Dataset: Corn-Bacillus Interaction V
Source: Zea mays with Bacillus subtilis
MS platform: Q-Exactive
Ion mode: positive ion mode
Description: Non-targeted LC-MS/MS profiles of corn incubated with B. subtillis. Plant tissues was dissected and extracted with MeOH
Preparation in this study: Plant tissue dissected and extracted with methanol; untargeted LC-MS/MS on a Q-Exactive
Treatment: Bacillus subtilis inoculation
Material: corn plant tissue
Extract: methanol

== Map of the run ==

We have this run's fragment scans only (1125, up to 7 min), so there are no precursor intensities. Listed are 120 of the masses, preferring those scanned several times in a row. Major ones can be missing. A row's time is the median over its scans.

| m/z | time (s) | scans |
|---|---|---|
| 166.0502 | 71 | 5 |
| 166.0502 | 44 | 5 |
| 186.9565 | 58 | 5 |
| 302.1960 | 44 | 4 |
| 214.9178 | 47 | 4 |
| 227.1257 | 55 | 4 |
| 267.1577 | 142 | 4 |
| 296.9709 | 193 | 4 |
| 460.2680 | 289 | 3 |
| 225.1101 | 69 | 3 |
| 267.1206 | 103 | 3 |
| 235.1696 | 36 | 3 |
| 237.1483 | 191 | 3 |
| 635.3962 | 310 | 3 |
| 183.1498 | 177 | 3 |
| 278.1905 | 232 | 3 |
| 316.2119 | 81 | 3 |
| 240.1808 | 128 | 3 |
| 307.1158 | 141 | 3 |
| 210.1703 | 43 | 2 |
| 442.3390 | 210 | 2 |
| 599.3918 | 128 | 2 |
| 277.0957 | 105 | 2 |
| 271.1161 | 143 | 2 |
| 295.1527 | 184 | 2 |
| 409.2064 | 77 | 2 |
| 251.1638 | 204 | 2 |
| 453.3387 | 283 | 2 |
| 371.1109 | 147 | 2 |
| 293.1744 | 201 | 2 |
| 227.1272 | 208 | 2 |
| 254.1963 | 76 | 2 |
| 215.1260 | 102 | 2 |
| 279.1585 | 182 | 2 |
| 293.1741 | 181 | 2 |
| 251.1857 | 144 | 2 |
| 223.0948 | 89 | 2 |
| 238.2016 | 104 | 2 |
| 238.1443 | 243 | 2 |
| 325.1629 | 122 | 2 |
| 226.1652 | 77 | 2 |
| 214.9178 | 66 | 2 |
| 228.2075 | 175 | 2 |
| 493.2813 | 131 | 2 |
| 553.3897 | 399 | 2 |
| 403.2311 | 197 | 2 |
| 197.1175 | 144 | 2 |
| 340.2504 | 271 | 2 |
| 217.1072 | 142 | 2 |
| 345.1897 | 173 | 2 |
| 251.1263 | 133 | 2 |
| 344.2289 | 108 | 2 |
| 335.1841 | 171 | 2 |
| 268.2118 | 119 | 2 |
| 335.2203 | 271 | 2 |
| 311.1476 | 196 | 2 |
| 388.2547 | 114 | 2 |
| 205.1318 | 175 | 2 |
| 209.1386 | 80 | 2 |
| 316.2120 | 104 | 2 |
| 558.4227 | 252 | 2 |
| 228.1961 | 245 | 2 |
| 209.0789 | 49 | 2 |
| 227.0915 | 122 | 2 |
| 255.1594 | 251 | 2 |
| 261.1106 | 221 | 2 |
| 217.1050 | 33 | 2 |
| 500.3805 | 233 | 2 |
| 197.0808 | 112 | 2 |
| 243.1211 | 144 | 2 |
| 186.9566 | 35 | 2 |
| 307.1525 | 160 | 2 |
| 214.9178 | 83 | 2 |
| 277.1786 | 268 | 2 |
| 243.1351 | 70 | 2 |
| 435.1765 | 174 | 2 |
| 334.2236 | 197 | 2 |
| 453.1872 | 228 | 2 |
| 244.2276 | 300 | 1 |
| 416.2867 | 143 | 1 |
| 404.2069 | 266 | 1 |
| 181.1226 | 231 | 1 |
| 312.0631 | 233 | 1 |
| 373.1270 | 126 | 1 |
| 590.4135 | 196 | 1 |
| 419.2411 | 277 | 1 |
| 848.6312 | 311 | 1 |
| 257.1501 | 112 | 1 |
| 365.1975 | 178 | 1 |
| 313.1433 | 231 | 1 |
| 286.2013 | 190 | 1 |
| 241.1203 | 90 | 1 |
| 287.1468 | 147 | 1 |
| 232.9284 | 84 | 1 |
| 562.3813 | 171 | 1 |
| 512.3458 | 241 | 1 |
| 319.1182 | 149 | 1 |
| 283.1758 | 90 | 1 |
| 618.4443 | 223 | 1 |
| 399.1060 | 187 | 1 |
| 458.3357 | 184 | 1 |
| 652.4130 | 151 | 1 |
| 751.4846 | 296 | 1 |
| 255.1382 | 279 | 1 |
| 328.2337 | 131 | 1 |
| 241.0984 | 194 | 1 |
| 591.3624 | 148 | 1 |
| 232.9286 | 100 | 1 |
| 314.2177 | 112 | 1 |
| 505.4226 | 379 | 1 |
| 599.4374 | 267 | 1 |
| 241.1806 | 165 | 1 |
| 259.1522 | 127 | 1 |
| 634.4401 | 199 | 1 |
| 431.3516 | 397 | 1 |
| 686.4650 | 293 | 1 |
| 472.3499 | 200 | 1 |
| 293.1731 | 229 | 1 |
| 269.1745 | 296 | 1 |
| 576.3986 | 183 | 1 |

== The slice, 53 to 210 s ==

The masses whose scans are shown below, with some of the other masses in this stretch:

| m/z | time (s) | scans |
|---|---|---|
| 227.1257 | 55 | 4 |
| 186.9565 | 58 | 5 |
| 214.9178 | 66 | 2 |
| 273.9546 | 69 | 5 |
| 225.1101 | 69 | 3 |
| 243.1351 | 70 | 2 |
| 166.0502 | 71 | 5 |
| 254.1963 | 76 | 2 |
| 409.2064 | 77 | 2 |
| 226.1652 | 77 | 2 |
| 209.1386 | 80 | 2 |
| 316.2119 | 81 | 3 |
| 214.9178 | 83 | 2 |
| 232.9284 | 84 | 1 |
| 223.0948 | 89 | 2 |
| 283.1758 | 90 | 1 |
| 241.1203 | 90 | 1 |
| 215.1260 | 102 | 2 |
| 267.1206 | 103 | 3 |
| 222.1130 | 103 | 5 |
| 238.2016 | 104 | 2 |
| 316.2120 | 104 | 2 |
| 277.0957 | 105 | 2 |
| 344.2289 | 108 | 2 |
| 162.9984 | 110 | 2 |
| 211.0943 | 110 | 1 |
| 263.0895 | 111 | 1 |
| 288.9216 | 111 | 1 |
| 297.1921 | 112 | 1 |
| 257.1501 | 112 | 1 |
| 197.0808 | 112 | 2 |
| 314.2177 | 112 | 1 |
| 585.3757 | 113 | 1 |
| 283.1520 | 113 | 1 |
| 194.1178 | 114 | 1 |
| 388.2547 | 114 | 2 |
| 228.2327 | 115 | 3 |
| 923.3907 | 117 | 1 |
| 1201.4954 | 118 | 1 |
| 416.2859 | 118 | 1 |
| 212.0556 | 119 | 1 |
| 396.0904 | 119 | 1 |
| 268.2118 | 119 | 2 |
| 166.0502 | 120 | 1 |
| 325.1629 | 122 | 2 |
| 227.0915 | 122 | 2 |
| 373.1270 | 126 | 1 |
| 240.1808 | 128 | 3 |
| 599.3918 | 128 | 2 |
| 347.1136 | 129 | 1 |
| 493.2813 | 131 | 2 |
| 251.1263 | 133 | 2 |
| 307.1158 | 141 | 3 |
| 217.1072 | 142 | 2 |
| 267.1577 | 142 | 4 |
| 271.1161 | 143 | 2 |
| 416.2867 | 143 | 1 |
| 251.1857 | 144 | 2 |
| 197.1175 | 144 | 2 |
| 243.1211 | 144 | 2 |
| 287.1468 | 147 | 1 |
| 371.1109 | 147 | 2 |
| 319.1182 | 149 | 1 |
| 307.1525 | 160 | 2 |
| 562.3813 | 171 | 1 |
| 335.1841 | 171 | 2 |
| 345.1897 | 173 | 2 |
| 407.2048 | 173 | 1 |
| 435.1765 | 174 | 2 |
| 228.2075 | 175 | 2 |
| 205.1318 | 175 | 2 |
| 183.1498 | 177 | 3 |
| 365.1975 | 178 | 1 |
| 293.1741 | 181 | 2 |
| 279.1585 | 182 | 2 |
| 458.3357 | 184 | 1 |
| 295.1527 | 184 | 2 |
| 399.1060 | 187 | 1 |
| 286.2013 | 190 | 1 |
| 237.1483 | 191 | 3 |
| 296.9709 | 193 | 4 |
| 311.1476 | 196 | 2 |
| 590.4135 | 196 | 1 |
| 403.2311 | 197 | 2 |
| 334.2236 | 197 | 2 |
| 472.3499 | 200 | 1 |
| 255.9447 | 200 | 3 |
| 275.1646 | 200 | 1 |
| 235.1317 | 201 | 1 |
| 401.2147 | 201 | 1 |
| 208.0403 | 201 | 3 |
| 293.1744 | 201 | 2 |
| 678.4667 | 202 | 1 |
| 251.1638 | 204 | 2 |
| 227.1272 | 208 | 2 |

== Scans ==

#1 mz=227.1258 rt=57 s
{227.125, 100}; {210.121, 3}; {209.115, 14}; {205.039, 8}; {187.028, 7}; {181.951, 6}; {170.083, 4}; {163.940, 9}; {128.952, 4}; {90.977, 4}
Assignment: Ion C10H20NaO4+, likely [M+Na]+ of C10H20O4; structure open.

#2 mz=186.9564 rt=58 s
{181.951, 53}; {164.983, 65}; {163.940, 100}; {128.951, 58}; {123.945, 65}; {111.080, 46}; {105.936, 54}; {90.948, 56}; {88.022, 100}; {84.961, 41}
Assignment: Reads as inorganic or metal-containing ion. Estimated probability 0.80.

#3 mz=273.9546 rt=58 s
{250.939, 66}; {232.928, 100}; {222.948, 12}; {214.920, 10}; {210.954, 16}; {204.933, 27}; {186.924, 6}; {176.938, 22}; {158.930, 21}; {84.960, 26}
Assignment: Reads as inorganic or metal-containing ion. Estimated probability 0.80.

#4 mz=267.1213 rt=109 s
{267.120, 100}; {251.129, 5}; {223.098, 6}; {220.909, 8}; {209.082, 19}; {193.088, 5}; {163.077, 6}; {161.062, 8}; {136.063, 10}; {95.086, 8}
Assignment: Best ion formula, uncertain: C12H20NaO5+. This ion alone may not settle the call.

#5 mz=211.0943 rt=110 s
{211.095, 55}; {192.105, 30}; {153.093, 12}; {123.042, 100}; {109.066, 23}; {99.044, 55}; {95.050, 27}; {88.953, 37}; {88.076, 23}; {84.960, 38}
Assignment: Ion C9H16NaO4+, likely [M+Na]+ of C9H16O4; structure open. Estimated probability 0.76.
Annotated peaks: 211.095: C9H16NaO4+ precursor; 123.042: C5H8NaO2+ loss of C4H8O2; 109.066: C7H9O+; 99.044: C5H7O2+; 95.050: C6H7O+

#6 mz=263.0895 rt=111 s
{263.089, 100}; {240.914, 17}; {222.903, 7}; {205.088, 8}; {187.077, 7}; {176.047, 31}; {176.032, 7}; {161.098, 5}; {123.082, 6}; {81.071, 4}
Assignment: Best ion formula, uncertain: C12H16NaO5+. This scan alone may not settle the call.

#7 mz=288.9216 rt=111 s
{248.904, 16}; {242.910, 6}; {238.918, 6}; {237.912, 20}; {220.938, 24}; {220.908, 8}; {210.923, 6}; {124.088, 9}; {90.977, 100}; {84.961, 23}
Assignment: Reads as inorganic or metal-containing ion. Estimated probability 0.80.

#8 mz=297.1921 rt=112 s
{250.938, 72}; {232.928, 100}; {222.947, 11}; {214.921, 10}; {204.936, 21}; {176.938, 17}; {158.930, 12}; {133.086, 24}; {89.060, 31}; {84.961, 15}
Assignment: Ion C13H29O7+, likely [M+H]+ of C13H28O7; structure open. Much of the strong signal is not assigned to this ion.

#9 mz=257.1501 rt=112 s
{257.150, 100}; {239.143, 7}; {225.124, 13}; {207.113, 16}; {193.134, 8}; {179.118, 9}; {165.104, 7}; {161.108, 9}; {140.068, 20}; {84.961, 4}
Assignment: Best ion formula, uncertain: C12H21N2O4+. This ion alone may not settle the call. Estimated probability 0.56.
Annotated peaks: 257.150: C12H21N2O4+ precursor; 225.124: C11H17N2O3+ loss of CH4O; 207.113: C11H15N2O2+; 193.134: C11H17N2O+ loss of CH2O2 + H2O; 179.118: C10H15N2O+ loss of C2H6O3; 161.108: C10H13N2+

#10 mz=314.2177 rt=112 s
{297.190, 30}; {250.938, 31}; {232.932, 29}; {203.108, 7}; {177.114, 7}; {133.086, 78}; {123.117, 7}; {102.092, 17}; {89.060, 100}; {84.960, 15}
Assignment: Elutes with scan 8, and together they fit one molecule, C13H28O7, as [M+H]+ there and [M+NH4]+ here. [M+NH4]+ of C13H28O7; best candidate, uncertain: hexaethylene glycol monomethyl ether, COCCOCCOCCOCCOCCOCCO. Estimated probability 0.53.
Structure candidates for C13H28O7 [M+NH4]+, most likely first: hexaethylene glycol monomethyl ether, COCCOCCOCCOCCOCCOCCO: 0.53; OCCCOCCOCCOCCOCCOCCO: 0.10; other: 0.37
Annotated peaks: 297.190: C13H29O7+ loss of NH3; 133.086: C6H13O3+; 123.117: C9H15+; 89.060: C4H9O2+

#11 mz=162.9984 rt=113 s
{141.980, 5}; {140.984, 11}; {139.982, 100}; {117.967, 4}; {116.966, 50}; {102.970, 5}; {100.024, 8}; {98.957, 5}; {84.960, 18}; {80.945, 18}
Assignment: Reads as inorganic or metal-containing ion. Estimated probability 0.80.

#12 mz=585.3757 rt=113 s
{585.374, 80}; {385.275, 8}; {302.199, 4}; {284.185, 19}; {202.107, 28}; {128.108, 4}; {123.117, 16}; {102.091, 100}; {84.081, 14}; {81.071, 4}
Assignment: Best ion formula, uncertain: C30H53N2O9+. Estimated probability 0.69.
Structure candidates for C30H52N2O9 [M+H]+, most likely first: CC1(C)CC(OC(=O)CCC(=O)OC2CC(C)(C)N(CCOC(=O)CCC(=O)O)C(C)(C)C2)CC(C)(C)N1CCO (in silico): 0.10; other: 0.90
Annotated peaks: 585.374: C30H53N2O9+ precursor; 284.185: C15H26NO4+; 202.107: C9H16NO4+; 128.108: C7H14NO+; 123.117: C9H15+; 102.091: C5H12NO+; 84.081: C5H10N+

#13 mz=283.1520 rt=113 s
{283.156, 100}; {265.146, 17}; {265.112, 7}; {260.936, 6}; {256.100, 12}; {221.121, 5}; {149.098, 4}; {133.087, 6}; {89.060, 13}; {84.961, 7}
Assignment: Low-mass fragments fit 89.060 C4H9O2+. Commonly read as 89.060 (polyethylene glycol unit), though other structures fit.

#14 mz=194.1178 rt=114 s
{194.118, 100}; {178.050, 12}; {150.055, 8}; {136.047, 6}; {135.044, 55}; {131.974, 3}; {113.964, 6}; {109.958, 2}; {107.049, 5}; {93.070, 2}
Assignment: Ion C11H16NO2+, likely [M+H]+ of C11H15NO2; structure open. Estimated probability 0.73.
Annotated peaks: 194.118: C11H16NO2+ precursor; 150.055: C8H8NO2+ loss of C3H8; 135.044: C8H7O2+ loss of C3H9N; 107.049: C7H7O+ loss of C4H9NO

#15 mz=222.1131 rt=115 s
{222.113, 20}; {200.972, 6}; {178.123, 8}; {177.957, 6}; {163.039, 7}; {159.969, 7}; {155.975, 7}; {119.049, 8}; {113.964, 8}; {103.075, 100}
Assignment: Best ion formula, uncertain: C12H16NO3+. Estimated probability 0.63.
Annotated peaks: 222.113: C12H16NO3+ precursor; 178.123: C11H16NO+ loss of CO2; 163.039: C9H7O3+ loss of C3H9N; 119.049: C8H7O+; 103.075: C5H11O2+

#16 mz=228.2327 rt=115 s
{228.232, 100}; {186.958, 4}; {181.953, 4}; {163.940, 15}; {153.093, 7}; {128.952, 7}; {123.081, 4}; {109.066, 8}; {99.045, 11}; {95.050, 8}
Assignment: Best ion formula, uncertain: C14H30NO+. This scan alone may not settle the call.

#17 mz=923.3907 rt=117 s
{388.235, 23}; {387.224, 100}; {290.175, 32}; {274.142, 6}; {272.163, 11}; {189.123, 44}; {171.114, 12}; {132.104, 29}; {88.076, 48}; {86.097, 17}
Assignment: Low-mass fragments fit 88.076 C4H10NO+, 86.097 C5H12N+. Commonly read as 86.097 (leucine or isoleucine immonium), though other structures fit.

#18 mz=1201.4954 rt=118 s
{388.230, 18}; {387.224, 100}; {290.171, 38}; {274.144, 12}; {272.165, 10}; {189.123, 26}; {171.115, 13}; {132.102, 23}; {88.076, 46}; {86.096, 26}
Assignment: Low-mass fragments fit 88.076 C4H10NO+, 86.096 C5H12N+. Commonly read as 86.096 (leucine or isoleucine immonium), though other structures fit.

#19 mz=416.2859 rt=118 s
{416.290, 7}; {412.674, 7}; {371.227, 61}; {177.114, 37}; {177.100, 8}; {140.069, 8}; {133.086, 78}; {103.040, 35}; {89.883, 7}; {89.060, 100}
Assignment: Best ion formula, uncertain: C18H42NO9+. Estimated probability 0.84. Class: Organooxygen compounds.
Annotated peaks: 416.290: C18H42NO9+ precursor; 371.227: C16H35O9+ loss of C2H7N; 177.114: C11H15NO+•; 133.086: C6H13O3+; 103.040: C4H7O3+; 89.060: C4H9O2+

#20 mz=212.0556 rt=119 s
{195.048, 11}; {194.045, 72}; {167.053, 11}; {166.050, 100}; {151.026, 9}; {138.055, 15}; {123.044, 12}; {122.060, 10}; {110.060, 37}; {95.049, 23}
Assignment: Likely DIMBOA, COc1ccc2c(c1)OC(O)C(=O)N2O (C9H9NO5, [M+H]+). Estimated probability 0.79. Class: Benzoxazines.
Structure candidates for C9H9NO5 [M+H]+, most likely first: DIMBOA, COc1ccc2c(c1)OC(O)C(=O)N2O: 0.79; other: 0.21
Annotated peaks: 194.045: C9H8NO4+ loss of H2O; 166.050: C8H8NO3+ loss of CH2O2; 138.055: C7H8NO2+ loss of C2H2O3; 123.044: C7H7O2+ loss of C2H3NO3; 122.060: C7H8NO+ loss of C2H2O4; 110.060: C6H8NO+; 95.049: C6H7O+

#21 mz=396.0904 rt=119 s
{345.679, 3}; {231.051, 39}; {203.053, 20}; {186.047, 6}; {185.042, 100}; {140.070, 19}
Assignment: Likely DIMBOA + O-Hex, COc1ccc2c(c1)OC(OC1OC(CO)C(O)C(O)C1O)C(=O)N2O or a close isomer (C15H19NO10, [M+Na]+). Estimated probability 0.83.
Annotated peaks: 231.051: C9H11O7+; 203.053: C6H12NaO6+; 185.042: C6H10NaO5+; 140.070: C7H10NO2+

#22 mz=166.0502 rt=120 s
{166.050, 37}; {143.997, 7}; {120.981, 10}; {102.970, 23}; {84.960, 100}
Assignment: Composition C8H8NO3+; not identified further. Possibly formed in the source. Much of the strong signal is not assigned to this ion.

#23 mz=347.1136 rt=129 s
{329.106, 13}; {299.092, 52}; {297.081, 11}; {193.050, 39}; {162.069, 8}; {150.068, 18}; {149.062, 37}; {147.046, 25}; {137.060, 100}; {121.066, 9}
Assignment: Composition C18H19O7+; not identified further. Estimated probability 1.00.
Structure candidates, most likely first: guaiacylglycerol-beta-vanillic acid ether, COc1cc(C(O)C(CO)Oc2ccc(C(=O)O)cc2OC)ccc1O as [M+H-H2O]+: 0.27; COc1cc(C2Oc3cc(C=O)cc(OC)c3OC2CO)ccc1O as [M+H]+: 0.05; COc1cc(C2Oc3c(OC)cc(C(=O)O)cc3C2CO)ccc1O as [M+H]+: 0.05; other: 0.63
Annotated peaks: 299.092: C17H15O5+ loss of CH4O2; 193.050: C10H9O4+; 150.068: C9H10O2+•; 137.060: C8H9O2+; 121.066: C8H9O+

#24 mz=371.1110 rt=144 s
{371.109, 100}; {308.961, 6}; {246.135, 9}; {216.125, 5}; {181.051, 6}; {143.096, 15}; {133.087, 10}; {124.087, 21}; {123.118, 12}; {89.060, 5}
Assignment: Ion C18H20NaO7+, likely [M+Na]+ of C18H20O7; structure open. This scan alone may not settle the call. Estimated probability 0.88.
Annotated peaks: 371.109: C18H20NaO7+ precursor; 133.087: C6H13O3+; 123.118: C9H15+; 89.060: C4H9O2+

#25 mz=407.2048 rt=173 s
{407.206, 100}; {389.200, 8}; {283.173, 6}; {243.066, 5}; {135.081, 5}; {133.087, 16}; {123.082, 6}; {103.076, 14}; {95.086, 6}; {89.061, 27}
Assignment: Low-mass fragments fit 135.081 C9H11O+, 103.076 C5H11O2+, 95.086 C7H11+, 89.061 C4H9O2+. Commonly read as 89.061 (polyethylene glycol unit), though other structures fit.

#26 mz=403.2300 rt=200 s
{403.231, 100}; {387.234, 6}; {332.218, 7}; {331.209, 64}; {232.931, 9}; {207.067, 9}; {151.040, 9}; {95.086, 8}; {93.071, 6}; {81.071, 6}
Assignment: Ion C18H36NaO8+, likely [M+Na]+ of C18H36O8; structure open. This scan alone may not settle the call. Estimated probability 0.84.
Structure candidates for C18H36O8 [M+Na]+, most likely first: CCC(C)COCCOCCOCCOCCOCCOCCC(=O)O: 0.35; CCCCCOCCOCCOCCOCCOCCOCCC(=O)O: 0.23; CC(O)COC(C)COC(C)COC(C)COC(C)COCCC(=O)O: 0.03; other: 0.39
Annotated peaks: 403.231: C18H36NaO8+ precursor; 95.086: C7H11+; 93.071: C7H9+; 81.071: C6H9+

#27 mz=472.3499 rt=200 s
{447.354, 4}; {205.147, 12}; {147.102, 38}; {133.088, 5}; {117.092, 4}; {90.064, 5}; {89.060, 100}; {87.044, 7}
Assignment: Ion C22H50NO9+, likely [M+NH4]+ of C22H46O9; structure open. Estimated probability 0.77. Class: Organooxygen compounds.
Structure candidates for C22H46O9 [M+NH4]+, most likely first: CC(CO)OCC(C)OCC(C)OCC(C)OCC(C)OCC(C)OCCOCCO (in silico): 0.14; other: 0.86
Annotated peaks: 205.147: C13H19NO+•; 147.102: C7H15O3+; 89.060: C4H9O2+; 87.044: C4H7O2+

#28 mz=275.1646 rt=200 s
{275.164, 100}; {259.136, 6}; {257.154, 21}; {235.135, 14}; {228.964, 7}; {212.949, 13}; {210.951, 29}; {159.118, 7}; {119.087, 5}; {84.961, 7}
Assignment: Composition C17H23O3+; not identified further. This scan alone may not settle the call.

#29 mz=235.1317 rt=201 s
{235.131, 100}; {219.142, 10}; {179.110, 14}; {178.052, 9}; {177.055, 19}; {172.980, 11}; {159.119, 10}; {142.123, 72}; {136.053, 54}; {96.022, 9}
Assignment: Best ion formula, uncertain: C14H19O3+. This scan alone may not settle the call.

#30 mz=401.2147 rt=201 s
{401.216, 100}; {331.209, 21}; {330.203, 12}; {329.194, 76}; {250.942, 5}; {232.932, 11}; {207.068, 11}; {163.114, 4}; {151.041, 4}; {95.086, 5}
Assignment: Best ion formula, uncertain: C18H34NaO8+. Estimated probability 0.57.
Annotated peaks: 401.216: C18H34NaO8+ precursor; 331.209: C15H32NaO6+ loss of C3H2O2; 95.086: C7H11+

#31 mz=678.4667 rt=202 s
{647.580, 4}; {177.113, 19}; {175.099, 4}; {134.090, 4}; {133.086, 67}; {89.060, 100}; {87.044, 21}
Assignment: Ion C31H68NO14+, likely [M+NH4]+ of C31H64O14; structure open. Estimated probability 0.87. Class: Organooxygen compounds. This scan alone may not settle the call.
Annotated peaks: 177.113: C8H17O4+; 133.086: C6H13O3+; 89.060: C4H9O2+; 87.044: C4H7O2+

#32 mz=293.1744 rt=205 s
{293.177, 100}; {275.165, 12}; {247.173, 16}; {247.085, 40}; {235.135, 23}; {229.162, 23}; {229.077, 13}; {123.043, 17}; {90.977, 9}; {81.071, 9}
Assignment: Composition C17H25O4+; not identified further. This scan alone may not settle the call.

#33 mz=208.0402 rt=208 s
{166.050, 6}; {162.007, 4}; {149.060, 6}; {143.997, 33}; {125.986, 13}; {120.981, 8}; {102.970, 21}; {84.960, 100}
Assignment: Reads as calcium adduct ion (CaC7H10N3O2+). Estimated probability 0.80.

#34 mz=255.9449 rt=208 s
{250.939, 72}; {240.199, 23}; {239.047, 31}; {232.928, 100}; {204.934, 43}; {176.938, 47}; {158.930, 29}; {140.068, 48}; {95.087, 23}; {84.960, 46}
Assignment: Reads as inorganic or metal-containing ion. Estimated probability 0.80.

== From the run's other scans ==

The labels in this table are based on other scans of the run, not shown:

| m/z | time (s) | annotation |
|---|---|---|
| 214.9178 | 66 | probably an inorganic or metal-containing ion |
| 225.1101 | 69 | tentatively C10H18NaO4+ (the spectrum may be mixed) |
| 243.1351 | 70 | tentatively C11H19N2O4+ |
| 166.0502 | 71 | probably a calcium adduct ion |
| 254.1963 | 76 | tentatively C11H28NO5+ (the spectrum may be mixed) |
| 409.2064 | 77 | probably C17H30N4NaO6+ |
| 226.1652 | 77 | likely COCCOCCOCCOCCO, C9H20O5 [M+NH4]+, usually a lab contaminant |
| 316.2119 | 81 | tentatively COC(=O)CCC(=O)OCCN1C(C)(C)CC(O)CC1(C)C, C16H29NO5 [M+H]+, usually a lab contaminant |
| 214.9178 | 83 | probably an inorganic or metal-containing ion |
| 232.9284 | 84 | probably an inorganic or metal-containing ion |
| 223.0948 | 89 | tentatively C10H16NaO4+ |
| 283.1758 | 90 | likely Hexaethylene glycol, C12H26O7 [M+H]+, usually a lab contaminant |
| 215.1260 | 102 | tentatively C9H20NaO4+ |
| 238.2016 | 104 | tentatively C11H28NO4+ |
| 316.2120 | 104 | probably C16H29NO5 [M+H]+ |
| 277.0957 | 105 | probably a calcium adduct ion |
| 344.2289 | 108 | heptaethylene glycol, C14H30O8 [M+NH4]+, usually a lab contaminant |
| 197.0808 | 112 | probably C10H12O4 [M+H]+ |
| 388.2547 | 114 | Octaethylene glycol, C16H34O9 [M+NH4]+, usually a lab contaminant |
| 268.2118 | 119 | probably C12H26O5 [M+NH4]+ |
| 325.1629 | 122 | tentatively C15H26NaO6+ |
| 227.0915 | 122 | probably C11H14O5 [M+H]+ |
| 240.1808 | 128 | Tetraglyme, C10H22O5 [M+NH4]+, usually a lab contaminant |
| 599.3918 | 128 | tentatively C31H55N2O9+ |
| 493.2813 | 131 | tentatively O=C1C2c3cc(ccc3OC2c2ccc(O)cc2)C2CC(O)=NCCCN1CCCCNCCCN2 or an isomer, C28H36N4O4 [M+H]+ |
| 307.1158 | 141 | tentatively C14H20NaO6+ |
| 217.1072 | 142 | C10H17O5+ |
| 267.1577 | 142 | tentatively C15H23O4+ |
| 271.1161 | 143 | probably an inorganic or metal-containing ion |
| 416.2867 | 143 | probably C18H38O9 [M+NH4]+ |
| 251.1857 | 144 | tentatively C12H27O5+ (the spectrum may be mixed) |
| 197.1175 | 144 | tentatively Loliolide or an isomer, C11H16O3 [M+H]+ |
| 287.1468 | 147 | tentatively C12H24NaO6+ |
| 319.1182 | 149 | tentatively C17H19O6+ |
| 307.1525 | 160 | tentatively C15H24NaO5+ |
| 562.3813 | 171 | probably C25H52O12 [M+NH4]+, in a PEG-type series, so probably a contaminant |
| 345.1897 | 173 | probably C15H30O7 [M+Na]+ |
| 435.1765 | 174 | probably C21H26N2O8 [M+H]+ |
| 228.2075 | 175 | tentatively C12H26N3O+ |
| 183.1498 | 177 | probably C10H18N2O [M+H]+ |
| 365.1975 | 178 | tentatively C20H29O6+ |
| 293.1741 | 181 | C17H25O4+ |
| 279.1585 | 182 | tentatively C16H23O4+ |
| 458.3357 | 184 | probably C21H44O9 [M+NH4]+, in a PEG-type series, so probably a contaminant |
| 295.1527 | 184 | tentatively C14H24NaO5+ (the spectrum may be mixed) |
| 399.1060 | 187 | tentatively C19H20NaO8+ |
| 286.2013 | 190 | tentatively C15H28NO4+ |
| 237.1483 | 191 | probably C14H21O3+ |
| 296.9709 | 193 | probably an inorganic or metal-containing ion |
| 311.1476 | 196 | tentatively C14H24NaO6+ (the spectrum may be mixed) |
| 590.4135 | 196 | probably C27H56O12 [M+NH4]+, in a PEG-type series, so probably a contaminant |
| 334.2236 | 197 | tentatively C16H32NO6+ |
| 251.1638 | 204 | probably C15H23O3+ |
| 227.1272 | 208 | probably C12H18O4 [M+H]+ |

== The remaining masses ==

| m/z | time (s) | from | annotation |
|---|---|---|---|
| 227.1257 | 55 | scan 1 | probably C10H20O4 [M+Na]+ |
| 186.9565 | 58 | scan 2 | probably an inorganic or metal-containing ion |
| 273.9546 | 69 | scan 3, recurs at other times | probably an inorganic or metal-containing ion (perhaps background, or a peak's tail) |
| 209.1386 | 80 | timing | probably [M+H]+ of the molecule that gives 226.1652 (likely COCCOCCOCCOCCO), usually a lab contaminant |
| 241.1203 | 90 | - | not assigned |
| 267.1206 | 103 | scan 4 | tentatively C12H20NaO5+ |
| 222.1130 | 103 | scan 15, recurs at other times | tentatively C12H16NO3+ (perhaps background, or a peak's tail) |
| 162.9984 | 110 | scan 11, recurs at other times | probably an inorganic or metal-containing ion (perhaps background, or a peak's tail) |
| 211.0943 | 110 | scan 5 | probably C9H16O4 [M+Na]+ |
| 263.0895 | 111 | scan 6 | tentatively C12H16NaO5+ |
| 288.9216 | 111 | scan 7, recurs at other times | probably an inorganic or metal-containing ion (perhaps background, or a peak's tail) |
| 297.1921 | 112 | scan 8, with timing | probably [M+H]+ of the molecule that gives 314.2177 (tentatively hexaethylene glycol monomethyl ether), usually a lab contaminant |
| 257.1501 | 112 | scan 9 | tentatively C12H21N2O4+ |
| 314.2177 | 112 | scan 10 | tentatively hexaethylene glycol monomethyl ether, C13H28O7 [M+NH4]+, usually a lab contaminant |
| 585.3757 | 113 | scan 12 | tentatively C30H53N2O9+ |
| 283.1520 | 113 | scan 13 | not assigned |
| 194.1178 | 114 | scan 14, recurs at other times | probably C11H15NO2 [M+H]+ (perhaps background, or a peak's tail) |
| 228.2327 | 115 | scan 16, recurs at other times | tentatively C14H30NO+ (perhaps background, or a peak's tail) |
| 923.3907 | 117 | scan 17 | not assigned |
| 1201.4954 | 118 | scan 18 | not assigned |
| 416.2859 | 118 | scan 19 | tentatively C18H42NO9+ |
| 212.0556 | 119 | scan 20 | likely DIMBOA, C9H9NO5 [M+H]+ |
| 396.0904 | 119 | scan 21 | likely DIMBOA + O-Hex or an isomer, C15H19NO10 [M+Na]+ |
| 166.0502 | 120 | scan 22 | probably C8H8NO3+ (the spectrum may be mixed) |
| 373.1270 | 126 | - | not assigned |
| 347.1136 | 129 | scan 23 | C18H19O7+ |
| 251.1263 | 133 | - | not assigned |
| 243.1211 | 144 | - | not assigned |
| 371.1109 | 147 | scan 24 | probably C18H20O7 [M+Na]+ |
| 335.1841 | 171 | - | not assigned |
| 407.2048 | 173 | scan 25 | not assigned |
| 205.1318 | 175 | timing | probably [M+Na]+ of the molecule that gives 183.1498 (C10H18N2O) |
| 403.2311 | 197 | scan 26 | probably C18H36O8 [M+Na]+ |
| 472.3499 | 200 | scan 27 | probably C22H46O9 [M+NH4]+, in a PEG-type series, so probably a contaminant |
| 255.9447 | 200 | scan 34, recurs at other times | probably an inorganic or metal-containing ion (perhaps background, or a peak's tail) |
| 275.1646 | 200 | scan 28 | probably C17H23O3+ |
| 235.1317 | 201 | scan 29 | tentatively C14H19O3+ |
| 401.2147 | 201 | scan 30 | tentatively C18H34NaO8+ |
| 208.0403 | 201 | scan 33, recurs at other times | probably a calcium adduct ion (perhaps background, or a peak's tail) |
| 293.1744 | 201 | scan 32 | probably C17H25O4+ |
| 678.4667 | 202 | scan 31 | probably C31H64O14 [M+NH4]+, in a PEG-type series, so probably a contaminant |

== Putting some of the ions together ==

- At 77 s, 2 masses probably come from one molecule, likely COCCOCCOCCOCCO (C9H20O5), usually a lab contaminant: 226.1652 [M+NH4]+ and 209.1386 [M+H]+.
- At 112 s, 2 masses probably come from one molecule, tentatively hexaethylene glycol monomethyl ether (C13H28O7), usually a lab contaminant: 314.2177 [M+NH4]+ and 297.1921 [M+H]+.
- At 177 s, 2 masses probably come from one molecule, C10H18N2O: 183.1498 [M+H]+ and 205.1318 [M+Na]+.